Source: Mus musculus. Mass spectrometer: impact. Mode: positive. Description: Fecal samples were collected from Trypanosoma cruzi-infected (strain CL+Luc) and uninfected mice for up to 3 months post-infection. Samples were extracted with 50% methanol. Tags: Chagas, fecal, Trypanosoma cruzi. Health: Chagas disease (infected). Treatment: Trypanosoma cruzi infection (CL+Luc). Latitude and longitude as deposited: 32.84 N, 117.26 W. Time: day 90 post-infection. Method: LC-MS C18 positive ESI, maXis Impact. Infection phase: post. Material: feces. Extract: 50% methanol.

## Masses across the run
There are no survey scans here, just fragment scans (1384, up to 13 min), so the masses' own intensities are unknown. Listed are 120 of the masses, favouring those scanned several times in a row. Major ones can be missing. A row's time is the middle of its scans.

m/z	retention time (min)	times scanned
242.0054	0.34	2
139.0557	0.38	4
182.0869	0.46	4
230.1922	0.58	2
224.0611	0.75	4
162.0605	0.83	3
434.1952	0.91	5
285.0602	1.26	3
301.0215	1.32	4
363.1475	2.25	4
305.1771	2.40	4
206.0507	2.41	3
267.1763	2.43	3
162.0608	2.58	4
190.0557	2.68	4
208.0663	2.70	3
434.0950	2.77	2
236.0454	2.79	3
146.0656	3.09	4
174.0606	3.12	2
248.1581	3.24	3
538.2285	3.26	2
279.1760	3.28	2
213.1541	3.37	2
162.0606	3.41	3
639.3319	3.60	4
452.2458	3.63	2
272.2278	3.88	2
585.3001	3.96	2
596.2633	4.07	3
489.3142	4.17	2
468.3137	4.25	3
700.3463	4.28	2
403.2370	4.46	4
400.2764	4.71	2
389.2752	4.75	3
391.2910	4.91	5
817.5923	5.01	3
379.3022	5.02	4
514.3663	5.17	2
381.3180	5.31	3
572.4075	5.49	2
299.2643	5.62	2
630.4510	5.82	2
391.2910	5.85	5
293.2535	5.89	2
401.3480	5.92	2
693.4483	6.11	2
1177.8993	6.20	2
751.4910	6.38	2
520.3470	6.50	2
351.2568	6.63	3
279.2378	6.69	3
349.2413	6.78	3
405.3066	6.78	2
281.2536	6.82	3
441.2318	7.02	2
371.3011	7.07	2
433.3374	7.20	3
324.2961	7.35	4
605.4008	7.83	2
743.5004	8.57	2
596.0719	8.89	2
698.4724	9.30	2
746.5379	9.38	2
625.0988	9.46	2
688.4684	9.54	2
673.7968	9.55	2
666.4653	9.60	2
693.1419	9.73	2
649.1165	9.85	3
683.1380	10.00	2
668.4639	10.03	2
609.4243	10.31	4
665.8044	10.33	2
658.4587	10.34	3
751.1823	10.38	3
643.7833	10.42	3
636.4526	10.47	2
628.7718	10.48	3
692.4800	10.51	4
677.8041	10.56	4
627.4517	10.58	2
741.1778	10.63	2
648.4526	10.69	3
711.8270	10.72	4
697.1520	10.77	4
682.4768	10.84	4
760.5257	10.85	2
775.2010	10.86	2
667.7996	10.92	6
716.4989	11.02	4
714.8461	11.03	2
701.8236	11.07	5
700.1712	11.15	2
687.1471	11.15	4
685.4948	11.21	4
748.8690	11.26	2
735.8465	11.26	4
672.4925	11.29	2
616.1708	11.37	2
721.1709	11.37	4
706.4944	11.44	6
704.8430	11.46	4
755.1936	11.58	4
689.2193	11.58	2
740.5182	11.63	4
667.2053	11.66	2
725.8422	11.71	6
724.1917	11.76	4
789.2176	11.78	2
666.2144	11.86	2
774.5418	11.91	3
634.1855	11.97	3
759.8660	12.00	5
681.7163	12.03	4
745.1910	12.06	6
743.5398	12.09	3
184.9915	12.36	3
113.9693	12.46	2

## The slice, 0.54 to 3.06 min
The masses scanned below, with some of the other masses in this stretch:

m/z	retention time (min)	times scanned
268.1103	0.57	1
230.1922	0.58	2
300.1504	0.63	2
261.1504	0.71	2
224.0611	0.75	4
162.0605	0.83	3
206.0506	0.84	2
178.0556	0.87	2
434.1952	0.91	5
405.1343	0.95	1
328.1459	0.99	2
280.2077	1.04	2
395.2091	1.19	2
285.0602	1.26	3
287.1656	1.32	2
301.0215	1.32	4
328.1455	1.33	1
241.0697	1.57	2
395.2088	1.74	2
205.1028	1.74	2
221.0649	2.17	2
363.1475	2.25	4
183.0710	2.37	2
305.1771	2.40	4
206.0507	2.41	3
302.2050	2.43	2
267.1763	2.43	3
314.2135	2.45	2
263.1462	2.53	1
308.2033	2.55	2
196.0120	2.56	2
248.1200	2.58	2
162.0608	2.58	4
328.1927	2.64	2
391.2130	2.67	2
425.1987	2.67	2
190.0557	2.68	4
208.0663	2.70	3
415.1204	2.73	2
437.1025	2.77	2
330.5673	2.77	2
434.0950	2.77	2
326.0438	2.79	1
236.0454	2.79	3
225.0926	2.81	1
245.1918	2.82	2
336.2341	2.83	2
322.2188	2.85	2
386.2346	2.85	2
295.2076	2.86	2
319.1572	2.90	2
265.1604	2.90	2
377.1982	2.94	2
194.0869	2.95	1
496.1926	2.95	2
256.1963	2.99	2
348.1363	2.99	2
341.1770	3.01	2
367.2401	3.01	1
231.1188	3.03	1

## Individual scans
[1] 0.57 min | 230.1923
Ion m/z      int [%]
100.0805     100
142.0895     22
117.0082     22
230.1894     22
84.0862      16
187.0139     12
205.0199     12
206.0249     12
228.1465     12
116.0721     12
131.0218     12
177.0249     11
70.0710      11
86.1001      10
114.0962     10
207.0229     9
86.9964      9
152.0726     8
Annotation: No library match. No confident formula.

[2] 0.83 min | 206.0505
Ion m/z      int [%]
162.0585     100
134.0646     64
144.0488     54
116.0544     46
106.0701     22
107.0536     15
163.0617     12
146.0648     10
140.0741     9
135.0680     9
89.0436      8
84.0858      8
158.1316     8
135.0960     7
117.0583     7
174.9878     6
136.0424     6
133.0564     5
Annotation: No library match. Tentative formulas, best first: C7H12NO4S+, score 0.34.

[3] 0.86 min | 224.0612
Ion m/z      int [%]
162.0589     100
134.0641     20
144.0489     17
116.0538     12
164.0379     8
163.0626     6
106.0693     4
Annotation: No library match. Tentative formulas, best first: C7H14NO5S+, score 0.31.

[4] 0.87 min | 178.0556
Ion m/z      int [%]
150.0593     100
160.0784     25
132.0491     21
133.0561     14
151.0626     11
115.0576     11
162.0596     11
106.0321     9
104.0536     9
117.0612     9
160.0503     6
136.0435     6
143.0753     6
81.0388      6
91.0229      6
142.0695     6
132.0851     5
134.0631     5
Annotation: Ion C6H12NO3S+, likely [M+H]+ of C6H11NO3S; structure open. (p = 0.87).
Peak assignments:
m/z 91.0229 C3H7OS+ (C3H5NO2 lost)
m/z 104.0536 C4H10NS+ (C2H2O3 lost)
m/z 106.0321 C3H8NOS+ (C3H4O2 lost)
m/z 132.0491 C5H10NOS+ (CH2O2 lost)
m/z 134.0631 C5H12NOS+ (CO2 lost)
m/z 136.0435 C4H10NO2S+ (C2H2O lost)
m/z 150.0593 C5H12NO2S+ (CO lost)
Structure candidates for C6H11NO3S [M+H]+, most likely first:
N-formyl-l-methionine, CSCCC(NC=O)C(=O)O (11%)
2-acetamido-4-sulfanylbutanoic acid, CC(=O)NC(CCS)C(=O)O (7%)
not listed (82%)

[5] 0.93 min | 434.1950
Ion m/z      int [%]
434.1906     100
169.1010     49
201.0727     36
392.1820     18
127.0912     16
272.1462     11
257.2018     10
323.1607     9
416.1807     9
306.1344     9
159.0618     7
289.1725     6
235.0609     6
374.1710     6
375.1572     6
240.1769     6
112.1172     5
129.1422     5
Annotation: Ion C17H32N5O4S2+, likely [M+H]+ of C17H31N5O4S2; structure open. This scan alone may not settle the call. (p = 0.77).
Peak assignments:
m/z 169.1010 C13H13+
m/z 289.1725 C12H25N4O2S+
m/z 306.1344 C12H24N3O2S2+
m/z 323.1607 C12H27N4O2S2+
m/z 374.1710 C15H28N5O2S2+ (C2H4O2 lost)
m/z 375.1572 C15H27N4O3S2+ (C2H5NO lost)
m/z 392.1820 C15H30N5O3S2+ (C2H2O lost)
m/z 416.1807 C17H30N5O3S2+ (H2O lost)
m/z 434.1906 precursor

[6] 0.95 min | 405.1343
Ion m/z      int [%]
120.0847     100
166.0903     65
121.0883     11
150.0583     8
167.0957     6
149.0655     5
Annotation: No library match. Tentative formulas, best first: C16H25N2O8S+, score 0.14.

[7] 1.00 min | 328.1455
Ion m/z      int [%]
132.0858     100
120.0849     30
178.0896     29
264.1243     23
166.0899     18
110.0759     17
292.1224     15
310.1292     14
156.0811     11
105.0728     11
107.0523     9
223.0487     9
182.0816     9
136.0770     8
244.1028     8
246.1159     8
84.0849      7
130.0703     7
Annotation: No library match. No confident formula. Precursor loses 2 H2O to 292.1224, C6H10O5 to 166.0899.

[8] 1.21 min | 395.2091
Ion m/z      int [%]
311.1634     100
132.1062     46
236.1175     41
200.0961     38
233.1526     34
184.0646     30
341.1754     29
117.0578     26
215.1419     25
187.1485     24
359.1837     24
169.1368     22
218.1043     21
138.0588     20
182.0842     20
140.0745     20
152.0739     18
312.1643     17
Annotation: Reads as calcium adduct ion (CaC15H37N3O4S+). (p = 0.63)

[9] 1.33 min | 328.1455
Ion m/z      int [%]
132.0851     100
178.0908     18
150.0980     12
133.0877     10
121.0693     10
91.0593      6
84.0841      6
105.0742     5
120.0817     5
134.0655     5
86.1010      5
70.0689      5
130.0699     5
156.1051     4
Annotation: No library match. No confident formula.

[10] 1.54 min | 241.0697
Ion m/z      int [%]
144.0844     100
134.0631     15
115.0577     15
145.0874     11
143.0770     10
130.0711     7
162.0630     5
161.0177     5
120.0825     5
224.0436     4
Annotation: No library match. Tentative formulas, best first: C7H17N2O3S2+, score 0.43.

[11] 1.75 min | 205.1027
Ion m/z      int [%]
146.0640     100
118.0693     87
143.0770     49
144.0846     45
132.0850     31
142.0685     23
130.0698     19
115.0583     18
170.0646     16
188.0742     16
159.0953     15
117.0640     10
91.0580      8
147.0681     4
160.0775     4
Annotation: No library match. Tentative formulas, best first: C8H17N2O2S+, score 0.72. If right, neutral C8H16N2O2S, [M+H]+. Assuming C8H17N2O2S+: assigned ions: 188.0742 C8H14NO2S+, 170.0646 C8H12NOS+, 159.0953 C7H15N2S+, 146.0640 C6H12NOS+, 144.0846 C7H14NS+, 142.0685 C7H12NS+, 132.0850 C6H14NS+, 130.0698 C6H12NS+, 118.0693 C5H12NS+, 115.0583 C6H11S+, 91.0580 C4H11S+. Precursor loses H2O + NH3 to 170.0646, C2H5NO2 to 130.0698.

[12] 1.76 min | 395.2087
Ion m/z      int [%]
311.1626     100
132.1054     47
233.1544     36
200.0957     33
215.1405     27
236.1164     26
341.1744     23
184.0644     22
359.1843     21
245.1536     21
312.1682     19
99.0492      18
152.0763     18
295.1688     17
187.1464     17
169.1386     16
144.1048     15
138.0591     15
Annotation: Reads as calcium adduct ion (CaC15H37N3O4S+). (p = 0.63)

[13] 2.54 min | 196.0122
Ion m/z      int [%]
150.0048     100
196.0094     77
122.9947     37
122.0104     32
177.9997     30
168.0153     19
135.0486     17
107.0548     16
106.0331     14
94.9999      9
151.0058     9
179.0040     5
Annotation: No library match. Tentative formulas, best first: C5H10NO3S2+, score 0.60. If right, neutral C5H9NO3S2, [M+H]+. Assuming C5H10NO3S2+: assigned ions: 177.9997 C5H8NO2S2+, 168.0153 C4H10NO2S2+, 150.0048 C4H8NOS2+, 122.9947 C3H7OS2+, 122.0104 C3H8NS2+, 106.0331 C3H8NOS+, 94.9999 C2H7S2+. Precursor loses C2H2O3 to 122.0104.

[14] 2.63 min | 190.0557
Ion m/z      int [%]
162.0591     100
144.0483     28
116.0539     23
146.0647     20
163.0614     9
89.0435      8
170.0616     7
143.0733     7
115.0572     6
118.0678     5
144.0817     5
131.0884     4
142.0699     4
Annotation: Reads as metal adduct ion. (p = 0.68)

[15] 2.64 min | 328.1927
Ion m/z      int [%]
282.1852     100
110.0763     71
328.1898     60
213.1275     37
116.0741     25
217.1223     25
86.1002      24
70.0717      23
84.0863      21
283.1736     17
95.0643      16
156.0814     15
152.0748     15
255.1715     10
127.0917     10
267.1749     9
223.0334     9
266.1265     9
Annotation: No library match. No confident formula.

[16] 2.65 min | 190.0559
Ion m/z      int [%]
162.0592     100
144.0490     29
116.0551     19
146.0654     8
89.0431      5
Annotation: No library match. Tentative formulas, best first: C7H12NO3S+, score 0.60. If right, neutral C7H11NO3S, [M+H]+. Assuming C7H12NO3S+: peaks explained: 162.0592 C6H12NO2S+, 146.0654 C6H12NOS+, 144.0490 C6H10NOS+, 116.0551 C5H10NS+, 89.0431 C4H9S+. Precursor loses C2H2O3 to 116.0551.

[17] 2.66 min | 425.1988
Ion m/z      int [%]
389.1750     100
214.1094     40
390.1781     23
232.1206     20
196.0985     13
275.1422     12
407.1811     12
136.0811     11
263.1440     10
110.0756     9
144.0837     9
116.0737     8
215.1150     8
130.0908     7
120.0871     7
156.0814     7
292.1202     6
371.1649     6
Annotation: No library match. No confident formula. Precursor loses C6H10O5 to 263.1440.

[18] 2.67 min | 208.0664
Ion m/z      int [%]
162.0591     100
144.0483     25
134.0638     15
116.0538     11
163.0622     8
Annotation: Ion C7H14NO4S+, likely [M+H]+ of C7H13NO4S; structure open. (p = 0.83). Class: Carboxylic acids and derivatives.
Peak assignments:
m/z 116.0538 C5H10NS+ (C2H4O4 lost)
m/z 134.0638 C5H12NOS+ (C2H2O3 lost)
m/z 144.0483 C6H10NOS+ (CH2O2 + H2O lost)
m/z 162.0591 C6H12NO2S+ (CH2O2 lost)

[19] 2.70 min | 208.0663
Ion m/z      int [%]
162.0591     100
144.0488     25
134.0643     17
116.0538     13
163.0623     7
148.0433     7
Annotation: Ion C7H14NO4S+, likely [M+H]+ of C7H13NO4S; structure open. (p = 0.83). Class: Carboxylic acids and derivatives.
Peak assignments:
m/z 116.0538 C5H10NS+ (C2H4O4 lost)
m/z 134.0643 C5H12NOS+ (C2H2O3 lost)
m/z 144.0488 C6H10NOS+ (CH2O2 + H2O lost)
m/z 148.0433 C5H10NO2S+ (C2H4O2 lost)
m/z 162.0591 C6H12NO2S+ (CH2O2 lost)

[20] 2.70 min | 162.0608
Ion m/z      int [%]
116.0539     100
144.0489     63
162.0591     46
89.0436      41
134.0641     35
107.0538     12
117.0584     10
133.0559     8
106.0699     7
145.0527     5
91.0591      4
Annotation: Ion C6H12NO2S+, likely [M+H]+ of C6H11NO2S; structure open. (p = 0.83).
Peak assignments:
m/z 89.0436 C4H9S+ (C2H3NO2 lost)
m/z 91.0591 C4H11S+ (C2HNO2 lost)
m/z 106.0699 C4H12NS+ (C2O2 lost)
m/z 107.0538 C4H11OS+ (C2HNO lost)
m/z 116.0539 C5H10NS+ (CH2O2 lost)
m/z 134.0641 C5H12NOS+ (CO lost)
m/z 144.0489 C6H10NOS+ (H2O lost)
m/z 162.0591 precursor

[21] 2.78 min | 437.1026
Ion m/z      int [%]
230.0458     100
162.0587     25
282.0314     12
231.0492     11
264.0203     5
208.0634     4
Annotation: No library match. Tentative formulas, best first: C19H21N2O8S+, score 0.12.

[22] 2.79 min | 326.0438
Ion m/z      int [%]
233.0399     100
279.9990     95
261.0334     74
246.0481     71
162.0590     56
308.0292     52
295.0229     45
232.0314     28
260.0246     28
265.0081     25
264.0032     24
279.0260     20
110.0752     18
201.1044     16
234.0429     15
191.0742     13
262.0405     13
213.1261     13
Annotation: Precursor ion composition C16H9FN3O2S+; no structure assigned.

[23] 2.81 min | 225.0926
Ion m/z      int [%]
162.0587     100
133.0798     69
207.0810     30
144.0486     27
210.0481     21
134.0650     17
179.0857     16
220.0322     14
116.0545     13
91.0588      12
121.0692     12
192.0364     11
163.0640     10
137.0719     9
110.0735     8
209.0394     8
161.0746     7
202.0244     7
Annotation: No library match. No confident formula. Precursor loses H2O to 207.0810, CH2O2 to 179.0857.

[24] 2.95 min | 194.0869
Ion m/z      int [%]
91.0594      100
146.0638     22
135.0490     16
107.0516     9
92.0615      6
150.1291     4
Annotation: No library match. Tentative formulas, best first: C7H16NO3S+, score 0.40.

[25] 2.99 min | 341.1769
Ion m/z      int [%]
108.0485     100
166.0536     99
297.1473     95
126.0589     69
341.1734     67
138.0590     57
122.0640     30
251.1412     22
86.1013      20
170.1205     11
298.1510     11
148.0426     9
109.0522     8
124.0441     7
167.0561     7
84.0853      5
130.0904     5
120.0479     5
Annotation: Reads as metal adduct ion. (p = 0.56)

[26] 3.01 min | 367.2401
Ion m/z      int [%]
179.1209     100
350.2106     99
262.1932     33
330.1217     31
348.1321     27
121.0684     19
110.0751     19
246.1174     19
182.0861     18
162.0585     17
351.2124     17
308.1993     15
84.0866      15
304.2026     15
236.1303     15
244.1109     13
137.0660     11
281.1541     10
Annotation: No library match. No confident formula.

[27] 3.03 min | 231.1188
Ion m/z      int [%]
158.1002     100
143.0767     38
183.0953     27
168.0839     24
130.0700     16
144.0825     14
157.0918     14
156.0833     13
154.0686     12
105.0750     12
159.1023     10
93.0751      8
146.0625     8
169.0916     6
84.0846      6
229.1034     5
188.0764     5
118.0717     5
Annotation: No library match. Tentative formulas, best first: C10H19N2O2S+, score 0.57. Assuming C10H19N2O2S+: assigned product ions: 188.0764 C8H14NO2S+, 183.0953 C9H15N2S+, 168.0839 C9H14NS+, 158.1002 C8H16NS+, 154.0686 C8H12NS+, 130.0700 C6H12NS+, 105.0750 C5H13S+.

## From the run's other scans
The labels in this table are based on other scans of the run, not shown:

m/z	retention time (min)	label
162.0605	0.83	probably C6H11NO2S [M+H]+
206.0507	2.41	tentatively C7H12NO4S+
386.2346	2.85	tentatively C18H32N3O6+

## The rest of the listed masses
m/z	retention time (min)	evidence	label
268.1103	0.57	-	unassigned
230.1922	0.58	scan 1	unassigned
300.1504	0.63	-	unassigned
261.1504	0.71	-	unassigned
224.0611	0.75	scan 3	unassigned
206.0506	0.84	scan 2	unassigned
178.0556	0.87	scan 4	probably C6H11NO3S [M+H]+
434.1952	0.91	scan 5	probably C17H31N5O4S2 [M+H]+
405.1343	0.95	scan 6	unassigned
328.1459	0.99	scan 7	unassigned
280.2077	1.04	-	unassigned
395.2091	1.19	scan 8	probably a calcium adduct ion
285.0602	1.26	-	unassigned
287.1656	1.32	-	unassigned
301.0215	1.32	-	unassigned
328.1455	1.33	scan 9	unassigned
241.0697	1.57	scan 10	unassigned
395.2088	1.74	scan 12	probably a calcium adduct ion
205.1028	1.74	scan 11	unassigned
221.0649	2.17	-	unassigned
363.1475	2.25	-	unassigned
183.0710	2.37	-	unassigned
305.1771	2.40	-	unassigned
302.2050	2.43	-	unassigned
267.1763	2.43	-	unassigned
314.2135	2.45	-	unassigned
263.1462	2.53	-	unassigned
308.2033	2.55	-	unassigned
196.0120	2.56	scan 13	unassigned
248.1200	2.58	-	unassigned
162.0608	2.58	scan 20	probably C6H11NO2S [M+H]+
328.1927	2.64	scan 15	unassigned
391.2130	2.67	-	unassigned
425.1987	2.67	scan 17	unassigned
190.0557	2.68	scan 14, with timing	probably [M+H-H2O]+ of the molecule that gives 208.0663 (C7H13NO4S)
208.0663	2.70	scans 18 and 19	probably C7H13NO4S [M+H]+
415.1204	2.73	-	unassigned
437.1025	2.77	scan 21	unassigned
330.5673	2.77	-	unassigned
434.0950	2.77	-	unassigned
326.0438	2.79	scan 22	C16H9FN3O2S+
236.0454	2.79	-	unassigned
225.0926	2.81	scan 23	unassigned
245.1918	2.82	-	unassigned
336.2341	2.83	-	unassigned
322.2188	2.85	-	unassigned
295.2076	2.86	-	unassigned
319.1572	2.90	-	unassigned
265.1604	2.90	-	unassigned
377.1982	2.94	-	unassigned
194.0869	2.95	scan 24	unassigned
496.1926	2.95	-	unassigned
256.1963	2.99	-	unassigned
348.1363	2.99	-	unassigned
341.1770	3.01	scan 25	probably a metal adduct ion
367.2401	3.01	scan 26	unassigned
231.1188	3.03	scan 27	unassigned

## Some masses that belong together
- At 2.70 min, 2 masses probably come from one molecule, C7H13NO4S: 208.0663 [M+H]+ and 190.0557 [M+H-H2O]+.